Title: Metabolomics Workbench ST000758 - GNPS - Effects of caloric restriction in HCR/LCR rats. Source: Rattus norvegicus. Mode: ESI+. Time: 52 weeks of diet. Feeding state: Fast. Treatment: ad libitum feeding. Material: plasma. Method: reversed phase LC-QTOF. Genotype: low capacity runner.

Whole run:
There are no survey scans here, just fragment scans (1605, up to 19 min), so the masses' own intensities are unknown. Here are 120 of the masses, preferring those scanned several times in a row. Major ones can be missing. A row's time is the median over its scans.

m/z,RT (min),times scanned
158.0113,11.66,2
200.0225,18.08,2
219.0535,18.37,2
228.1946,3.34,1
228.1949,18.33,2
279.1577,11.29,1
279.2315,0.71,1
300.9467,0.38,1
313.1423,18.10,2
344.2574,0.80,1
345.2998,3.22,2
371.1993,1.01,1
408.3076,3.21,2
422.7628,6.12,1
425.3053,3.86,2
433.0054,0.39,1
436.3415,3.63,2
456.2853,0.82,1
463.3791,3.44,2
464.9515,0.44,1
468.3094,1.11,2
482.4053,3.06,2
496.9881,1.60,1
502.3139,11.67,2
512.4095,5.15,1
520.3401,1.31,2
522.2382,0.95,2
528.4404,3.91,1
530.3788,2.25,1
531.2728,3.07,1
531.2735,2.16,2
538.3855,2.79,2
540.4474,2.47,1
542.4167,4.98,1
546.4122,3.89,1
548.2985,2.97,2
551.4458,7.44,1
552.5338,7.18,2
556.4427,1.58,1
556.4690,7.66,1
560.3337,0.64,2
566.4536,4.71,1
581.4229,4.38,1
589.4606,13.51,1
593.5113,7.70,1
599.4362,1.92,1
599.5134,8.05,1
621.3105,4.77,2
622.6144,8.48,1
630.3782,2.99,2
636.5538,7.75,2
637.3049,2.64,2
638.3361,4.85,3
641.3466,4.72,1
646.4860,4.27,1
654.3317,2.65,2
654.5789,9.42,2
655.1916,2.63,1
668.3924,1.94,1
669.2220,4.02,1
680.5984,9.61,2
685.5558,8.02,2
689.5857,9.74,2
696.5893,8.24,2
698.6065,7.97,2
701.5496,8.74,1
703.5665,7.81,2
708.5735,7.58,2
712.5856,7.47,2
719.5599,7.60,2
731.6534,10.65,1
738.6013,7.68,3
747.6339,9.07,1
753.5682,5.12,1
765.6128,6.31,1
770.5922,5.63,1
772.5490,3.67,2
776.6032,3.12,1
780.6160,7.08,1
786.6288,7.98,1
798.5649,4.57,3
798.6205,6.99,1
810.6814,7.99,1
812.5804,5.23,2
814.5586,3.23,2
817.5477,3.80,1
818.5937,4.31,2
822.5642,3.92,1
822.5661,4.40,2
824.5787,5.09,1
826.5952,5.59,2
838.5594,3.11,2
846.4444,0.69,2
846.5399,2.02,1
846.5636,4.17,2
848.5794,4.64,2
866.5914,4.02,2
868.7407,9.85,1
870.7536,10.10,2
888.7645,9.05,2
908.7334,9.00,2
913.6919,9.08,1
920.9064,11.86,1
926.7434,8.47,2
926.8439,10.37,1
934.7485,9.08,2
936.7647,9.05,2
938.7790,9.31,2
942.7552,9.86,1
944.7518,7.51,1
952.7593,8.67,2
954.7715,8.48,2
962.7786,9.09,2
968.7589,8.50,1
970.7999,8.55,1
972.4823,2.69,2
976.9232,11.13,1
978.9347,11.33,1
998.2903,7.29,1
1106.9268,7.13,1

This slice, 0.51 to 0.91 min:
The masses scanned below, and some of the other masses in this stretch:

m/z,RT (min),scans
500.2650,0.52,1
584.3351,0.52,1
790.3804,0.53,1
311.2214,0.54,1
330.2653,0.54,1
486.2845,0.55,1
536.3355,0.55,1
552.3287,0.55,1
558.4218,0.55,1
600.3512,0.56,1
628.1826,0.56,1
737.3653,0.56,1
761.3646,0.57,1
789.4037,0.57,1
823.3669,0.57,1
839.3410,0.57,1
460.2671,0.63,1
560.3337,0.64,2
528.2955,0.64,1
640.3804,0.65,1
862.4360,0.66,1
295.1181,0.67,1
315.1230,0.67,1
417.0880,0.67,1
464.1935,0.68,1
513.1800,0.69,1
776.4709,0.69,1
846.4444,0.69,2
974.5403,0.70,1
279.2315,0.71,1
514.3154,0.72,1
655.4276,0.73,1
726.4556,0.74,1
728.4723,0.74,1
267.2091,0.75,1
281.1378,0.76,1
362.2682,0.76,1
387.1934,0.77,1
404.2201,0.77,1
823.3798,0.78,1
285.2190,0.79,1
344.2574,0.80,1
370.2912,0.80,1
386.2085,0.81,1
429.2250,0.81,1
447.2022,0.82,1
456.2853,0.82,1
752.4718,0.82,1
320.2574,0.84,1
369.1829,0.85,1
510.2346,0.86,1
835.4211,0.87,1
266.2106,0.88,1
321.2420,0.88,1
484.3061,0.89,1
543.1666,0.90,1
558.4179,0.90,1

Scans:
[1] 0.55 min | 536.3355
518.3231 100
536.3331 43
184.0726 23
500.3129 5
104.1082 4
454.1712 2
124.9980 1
Likely formula C26H50NO8P ([M+H]+, ion C26H51NO8P+). (p = 0.79).
Peaks: m/z 536.3331 C26H51NO8P+ precursor; m/z 518.3231 C26H49NO7P+ (H2O lost); m/z 500.3129 C26H47NO6P+ (2 H2O lost); m/z 184.0726 C5H15NO4P+; m/z 104.1082 C5H14NO+

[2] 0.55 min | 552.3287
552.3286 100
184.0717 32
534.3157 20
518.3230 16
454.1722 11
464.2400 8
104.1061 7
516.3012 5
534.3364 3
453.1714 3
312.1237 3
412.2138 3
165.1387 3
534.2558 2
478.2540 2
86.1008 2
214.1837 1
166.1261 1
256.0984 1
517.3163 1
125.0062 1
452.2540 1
Fragments with one fitting formula: 165.1387 C10H17N2+, 104.1061 C5H14NO+.

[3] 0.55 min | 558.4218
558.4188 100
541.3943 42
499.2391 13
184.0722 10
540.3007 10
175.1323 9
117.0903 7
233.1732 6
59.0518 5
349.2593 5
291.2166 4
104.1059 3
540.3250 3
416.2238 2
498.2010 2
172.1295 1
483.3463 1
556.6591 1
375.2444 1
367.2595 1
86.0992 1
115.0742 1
Tentatively PPG (9), CC(O)COC(C)COC(C)COC(C)COC(C)COC(C)COC(C)COC(C)COC(C)CO (C27H56O10, [M+NH4]+). (p = 0.68).
Peaks: m/z 558.4188 C27H60NO10+ precursor; m/z 541.3943 C27H57O10+ (NH3 lost); m/z 291.2166 C15H31O5+; m/z 233.1732 C12H25O4+; m/z 175.1323 C9H19O3+; m/z 117.0903 C6H13O2+
Structure candidates for C27H56O10 [M+NH4]+, most likely first: PPG (9), CC(O)COC(C)COC(C)COC(C)COC(C)COC(C)COC(C)COC(C)COC(C)CO: 68%; none of these: 32%

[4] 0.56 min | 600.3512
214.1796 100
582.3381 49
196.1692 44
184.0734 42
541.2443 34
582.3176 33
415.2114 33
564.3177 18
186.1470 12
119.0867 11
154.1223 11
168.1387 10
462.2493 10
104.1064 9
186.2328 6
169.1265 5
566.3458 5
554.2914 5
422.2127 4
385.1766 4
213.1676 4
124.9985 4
Fragments with one fitting formula: 119.0867 C9H11+, 104.1064 C5H14NO+.

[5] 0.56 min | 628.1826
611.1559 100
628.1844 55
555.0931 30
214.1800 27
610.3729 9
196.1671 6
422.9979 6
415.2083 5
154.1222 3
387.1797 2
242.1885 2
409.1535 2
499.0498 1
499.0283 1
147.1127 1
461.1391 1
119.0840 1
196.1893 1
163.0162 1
Formula candidates: C32H31NNaO11+ 0.13. Neutral losses: NH3 to 611.1559.

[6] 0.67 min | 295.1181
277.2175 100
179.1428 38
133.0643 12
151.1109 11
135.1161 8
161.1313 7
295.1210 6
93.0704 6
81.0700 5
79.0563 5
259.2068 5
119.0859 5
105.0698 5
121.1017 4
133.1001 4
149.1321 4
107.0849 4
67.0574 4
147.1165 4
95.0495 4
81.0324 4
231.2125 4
Neutral losses: C6H10O5 to 133.0643. Fragments with one fitting formula: 93.0704 C7H9+, 81.0700 C6H9+.

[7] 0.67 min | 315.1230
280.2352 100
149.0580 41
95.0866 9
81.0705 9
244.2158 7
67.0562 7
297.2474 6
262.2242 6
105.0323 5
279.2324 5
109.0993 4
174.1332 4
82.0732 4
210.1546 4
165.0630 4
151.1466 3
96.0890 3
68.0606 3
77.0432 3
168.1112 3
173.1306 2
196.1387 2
Composition C18H19O5+; not identified further. This scan alone may not settle the call. Some main peaks are unassigned, so the spectrum may be mixed.

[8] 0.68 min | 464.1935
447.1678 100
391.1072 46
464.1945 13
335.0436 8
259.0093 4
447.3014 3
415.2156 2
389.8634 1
Formula candidates: C20H34NO9S+ 0.64. Top candidate: [M+NH4]+ of C20H30O9S. Assuming C20H34NO9S+: assigned ions: 447.1678 C20H31O9S+, 391.1072 C16H23O9S+, 335.0436 C12H15O9S+, 259.0093 C9H7O9+. Neutral losses: NH3 to 447.1678.

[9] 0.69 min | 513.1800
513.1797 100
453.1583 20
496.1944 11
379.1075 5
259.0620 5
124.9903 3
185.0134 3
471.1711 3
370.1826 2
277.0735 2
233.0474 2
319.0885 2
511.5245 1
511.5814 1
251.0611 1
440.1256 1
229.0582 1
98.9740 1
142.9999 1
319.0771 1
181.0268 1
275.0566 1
Neutral losses: C2H2O to 471.1711, C2H4O2 to 453.1583.

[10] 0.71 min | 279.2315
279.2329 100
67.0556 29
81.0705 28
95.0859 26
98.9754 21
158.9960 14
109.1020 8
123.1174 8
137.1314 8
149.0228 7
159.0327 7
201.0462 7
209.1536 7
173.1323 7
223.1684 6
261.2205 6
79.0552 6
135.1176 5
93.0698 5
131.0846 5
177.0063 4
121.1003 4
Composition C18H31O2+; not identified further. (p = 0.99).
Peaks: m/z 279.2329 C18H31O2+ precursor; m/z 261.2205 C18H29O+ (H2O lost); m/z 223.1684 C14H23O2+ (C4H8 lost); m/z 209.1536 C13H21O2+ (C5H10 lost); m/z 135.1176 C10H15+; m/z 131.0846 C10H11+; m/z 123.1174 C9H15+; m/z 121.1003 C9H13+; m/z 109.1020 C8H13+; m/z 95.0859 C7H11+; m/z 93.0698 C7H9+; m/z 81.0705 C6H9+; m/z 79.0552 C6H7+

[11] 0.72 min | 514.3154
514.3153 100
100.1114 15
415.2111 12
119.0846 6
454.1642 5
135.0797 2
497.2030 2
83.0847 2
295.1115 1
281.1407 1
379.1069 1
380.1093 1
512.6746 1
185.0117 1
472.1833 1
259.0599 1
Formula candidates: C30H44NO6+ 0.44. Fragments with one fitting formula: 100.1114 C6H14N+, 83.0847 C6H11+.

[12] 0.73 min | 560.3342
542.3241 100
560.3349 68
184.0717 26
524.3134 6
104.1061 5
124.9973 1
Likely the lipid LPC 20:4;O (C28H50NO8P, [M+H]+). This scan alone may not settle the call. (p = 0.76).
Peaks: m/z 560.3349 C28H51NO8P+ precursor; m/z 542.3241 C28H49NO7P+ (H2O lost); m/z 524.3134 C28H47NO6P+ (2 H2O lost); m/z 104.1061 C5H14NO+

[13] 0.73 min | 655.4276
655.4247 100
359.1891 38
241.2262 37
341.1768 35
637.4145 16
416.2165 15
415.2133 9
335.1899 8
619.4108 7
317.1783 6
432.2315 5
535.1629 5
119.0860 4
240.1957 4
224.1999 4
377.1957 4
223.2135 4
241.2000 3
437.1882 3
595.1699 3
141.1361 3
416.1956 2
Neutral losses: 2 H2O to 619.4108. Fragments with one fitting formula: 119.0860 C9H11+.

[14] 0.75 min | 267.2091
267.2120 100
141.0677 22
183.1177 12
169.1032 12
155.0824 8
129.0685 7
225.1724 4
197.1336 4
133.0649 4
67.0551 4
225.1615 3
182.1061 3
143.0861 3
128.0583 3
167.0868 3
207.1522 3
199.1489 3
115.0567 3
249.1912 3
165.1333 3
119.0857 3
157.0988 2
Composition C20H27+; not identified further. This scan alone may not settle the call.

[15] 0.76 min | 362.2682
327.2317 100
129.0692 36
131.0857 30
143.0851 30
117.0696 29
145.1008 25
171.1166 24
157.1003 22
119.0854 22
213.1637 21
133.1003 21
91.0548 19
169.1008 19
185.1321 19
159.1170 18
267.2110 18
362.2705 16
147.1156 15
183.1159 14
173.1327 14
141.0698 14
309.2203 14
Tentative composition C22H36NO3+. (p = 0.82).
Peaks: m/z 362.2705 C22H36NO3+ precursor; m/z 327.2317 C22H31O2+ (H2O + NH3 lost); m/z 309.2203 C22H29O+ (2 H2O + NH3 lost); m/z 267.2110 C20H27+; m/z 213.1637 C16H21+; m/z 185.1321 C14H17+; m/z 183.1159 C14H15+; m/z 173.1327 C13H17+; m/z 171.1166 C13H15+; m/z 169.1008 C13H13+; m/z 159.1170 C12H15+; m/z 157.1003 C12H13+; m/z 145.1008 C11H13+; m/z 143.0851 C11H11+; m/z 141.0698 C11H9+; m/z 133.1003 C10H13+; m/z 131.0857 C10H11+; m/z 129.0692 C10H9+; m/z 119.0854 C9H11+; m/z 117.0696 C9H9+; m/z 91.0548 C7H7+

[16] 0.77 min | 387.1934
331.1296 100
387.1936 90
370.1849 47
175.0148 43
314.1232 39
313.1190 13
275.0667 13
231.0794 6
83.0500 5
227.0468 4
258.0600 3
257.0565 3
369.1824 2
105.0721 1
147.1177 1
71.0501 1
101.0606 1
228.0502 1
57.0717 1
Neutral losses: C4H8 to 331.1296. Fragments with one fitting formula: 83.0500 C5H7O+.

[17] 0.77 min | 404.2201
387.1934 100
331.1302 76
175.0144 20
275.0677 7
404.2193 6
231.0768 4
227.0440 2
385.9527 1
Reads as metal adduct ion. (p = 0.57)

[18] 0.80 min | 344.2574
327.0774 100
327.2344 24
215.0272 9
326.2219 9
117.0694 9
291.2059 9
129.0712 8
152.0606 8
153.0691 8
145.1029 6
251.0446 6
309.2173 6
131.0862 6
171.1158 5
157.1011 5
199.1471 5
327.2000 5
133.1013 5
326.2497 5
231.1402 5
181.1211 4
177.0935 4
Composition C22H34NO2+; not identified further.

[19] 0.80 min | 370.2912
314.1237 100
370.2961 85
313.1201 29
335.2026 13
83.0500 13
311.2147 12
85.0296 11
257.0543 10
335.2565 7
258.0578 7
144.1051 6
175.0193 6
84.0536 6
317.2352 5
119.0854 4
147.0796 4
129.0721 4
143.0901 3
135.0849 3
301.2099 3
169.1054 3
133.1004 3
Fragments with one fitting formula: 85.0296 C4H5O2+, 83.0500 C5H7O+.

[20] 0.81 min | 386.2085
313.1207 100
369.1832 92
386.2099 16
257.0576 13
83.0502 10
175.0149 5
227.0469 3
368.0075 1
Tentative composition C19H33NO5P+. (p = 0.57).
Peaks: m/z 386.2099 C19H33NO5P+ precursor; m/z 369.1832 C19H30O5P+ (NH3 lost); m/z 313.1207 C15H22O5P+ (C4H11N lost); m/z 257.0576 C11H14O5P+; m/z 175.0149 C6H8O4P+; m/z 83.0502 C5H7O+

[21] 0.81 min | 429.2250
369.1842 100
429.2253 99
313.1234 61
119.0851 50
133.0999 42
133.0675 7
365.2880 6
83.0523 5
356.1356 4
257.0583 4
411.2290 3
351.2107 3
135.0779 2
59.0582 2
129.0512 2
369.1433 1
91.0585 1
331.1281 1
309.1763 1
Tentative composition C25H33O6+. This scan alone may not settle the call.

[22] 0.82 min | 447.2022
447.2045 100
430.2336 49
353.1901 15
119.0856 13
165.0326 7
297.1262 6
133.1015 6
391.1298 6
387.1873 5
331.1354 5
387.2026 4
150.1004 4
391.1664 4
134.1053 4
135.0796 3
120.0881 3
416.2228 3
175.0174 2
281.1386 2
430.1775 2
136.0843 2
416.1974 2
Fragments with one fitting formula: 133.1015 C10H13+, 119.0856 C9H11+.

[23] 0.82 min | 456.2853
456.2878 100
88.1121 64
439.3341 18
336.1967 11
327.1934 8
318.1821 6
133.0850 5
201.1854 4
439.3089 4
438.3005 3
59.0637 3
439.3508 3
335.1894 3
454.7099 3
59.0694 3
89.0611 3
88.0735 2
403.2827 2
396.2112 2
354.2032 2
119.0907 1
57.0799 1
Formula candidates: C26H38N3O4+ 0.10. Fragments with one fitting formula: 88.1121 C5H14N+.

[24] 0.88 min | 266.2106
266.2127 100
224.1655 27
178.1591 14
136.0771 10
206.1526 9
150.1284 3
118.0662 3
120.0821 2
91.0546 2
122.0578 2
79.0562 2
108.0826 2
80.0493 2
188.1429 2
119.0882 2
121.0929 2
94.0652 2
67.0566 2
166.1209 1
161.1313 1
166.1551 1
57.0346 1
Composition C16H28NO2+; not identified further. (p = 0.94).
Peaks: m/z 266.2127 C16H28NO2+ precursor; m/z 224.1655 C13H22NO2+ (C3H6 lost); m/z 206.1526 C13H20NO+ (C3H8O lost); m/z 188.1429 C13H18N+; m/z 178.1591 C12H20N+ (C4H8O2 lost); m/z 150.1284 C10H16N+; m/z 118.0662 C8H8N+; m/z 94.0652 C6H8N+; m/z 91.0546 C7H7+; m/z 80.0493 C5H6N+; m/z 57.0346 C3H5O+

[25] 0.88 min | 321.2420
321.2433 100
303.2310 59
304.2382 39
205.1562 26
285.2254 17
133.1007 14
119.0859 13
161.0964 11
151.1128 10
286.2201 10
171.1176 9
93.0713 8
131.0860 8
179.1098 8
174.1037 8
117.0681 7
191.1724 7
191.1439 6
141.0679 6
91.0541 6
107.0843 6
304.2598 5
Composition C20H33O3+; not identified further. (p = 1.00).
Peaks: m/z 321.2433 C20H33O3+ precursor; m/z 304.2382 C20H32O2+•; m/z 303.2310 C20H31O2+ (H2O lost); m/z 191.1439 C13H19O+; m/z 174.1037 C12H14O+•; m/z 171.1176 C13H15+; m/z 161.0964 C11H13O+; m/z 151.1128 C10H15O+; m/z 133.1007 C10H13+; m/z 131.0860 C10H11+; m/z 119.0859 C9H11+; m/z 91.0541 C7H7+

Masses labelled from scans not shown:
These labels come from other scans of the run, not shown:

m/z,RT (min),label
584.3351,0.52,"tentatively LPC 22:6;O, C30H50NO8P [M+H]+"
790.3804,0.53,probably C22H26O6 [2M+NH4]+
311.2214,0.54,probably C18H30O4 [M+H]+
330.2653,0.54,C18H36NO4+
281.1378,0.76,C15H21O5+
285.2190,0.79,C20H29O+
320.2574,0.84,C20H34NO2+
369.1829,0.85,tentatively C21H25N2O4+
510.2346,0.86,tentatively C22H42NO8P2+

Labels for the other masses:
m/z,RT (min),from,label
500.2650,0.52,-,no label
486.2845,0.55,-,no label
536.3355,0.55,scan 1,probably C26H50NO8P [M+H]+
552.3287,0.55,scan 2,no label
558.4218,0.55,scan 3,"tentatively PPG (9), C27H56O10 [M+NH4]+, usually a lab contaminant"
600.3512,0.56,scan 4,no label
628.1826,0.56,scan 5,no label
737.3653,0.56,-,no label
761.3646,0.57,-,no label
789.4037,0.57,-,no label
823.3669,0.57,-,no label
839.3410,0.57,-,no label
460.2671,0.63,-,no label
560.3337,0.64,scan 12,"likely LPC 20:4;O, C28H50NO8P [M+H]+"
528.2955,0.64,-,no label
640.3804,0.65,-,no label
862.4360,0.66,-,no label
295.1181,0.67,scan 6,no label
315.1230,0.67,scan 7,probably C18H19O5+ (the spectrum may be mixed)
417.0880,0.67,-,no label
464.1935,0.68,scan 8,no label
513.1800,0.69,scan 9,no label
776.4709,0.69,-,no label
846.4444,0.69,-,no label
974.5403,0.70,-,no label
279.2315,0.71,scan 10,C18H31O2+
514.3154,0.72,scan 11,no label
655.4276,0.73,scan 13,no label
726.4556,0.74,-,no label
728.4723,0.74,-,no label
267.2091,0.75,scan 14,probably C20H27+
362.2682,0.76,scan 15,tentatively C22H36NO3+
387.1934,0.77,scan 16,no label
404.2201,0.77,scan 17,probably a metal adduct ion
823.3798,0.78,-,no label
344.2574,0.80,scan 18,probably C22H34NO2+
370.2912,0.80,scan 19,no label
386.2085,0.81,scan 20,tentatively C19H33NO5P+
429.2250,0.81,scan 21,tentatively C25H33O6+
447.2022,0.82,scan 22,no label
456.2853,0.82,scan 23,no label
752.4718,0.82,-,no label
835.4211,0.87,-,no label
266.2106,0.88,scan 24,C16H28NO2+
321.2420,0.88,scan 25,C20H33O3+
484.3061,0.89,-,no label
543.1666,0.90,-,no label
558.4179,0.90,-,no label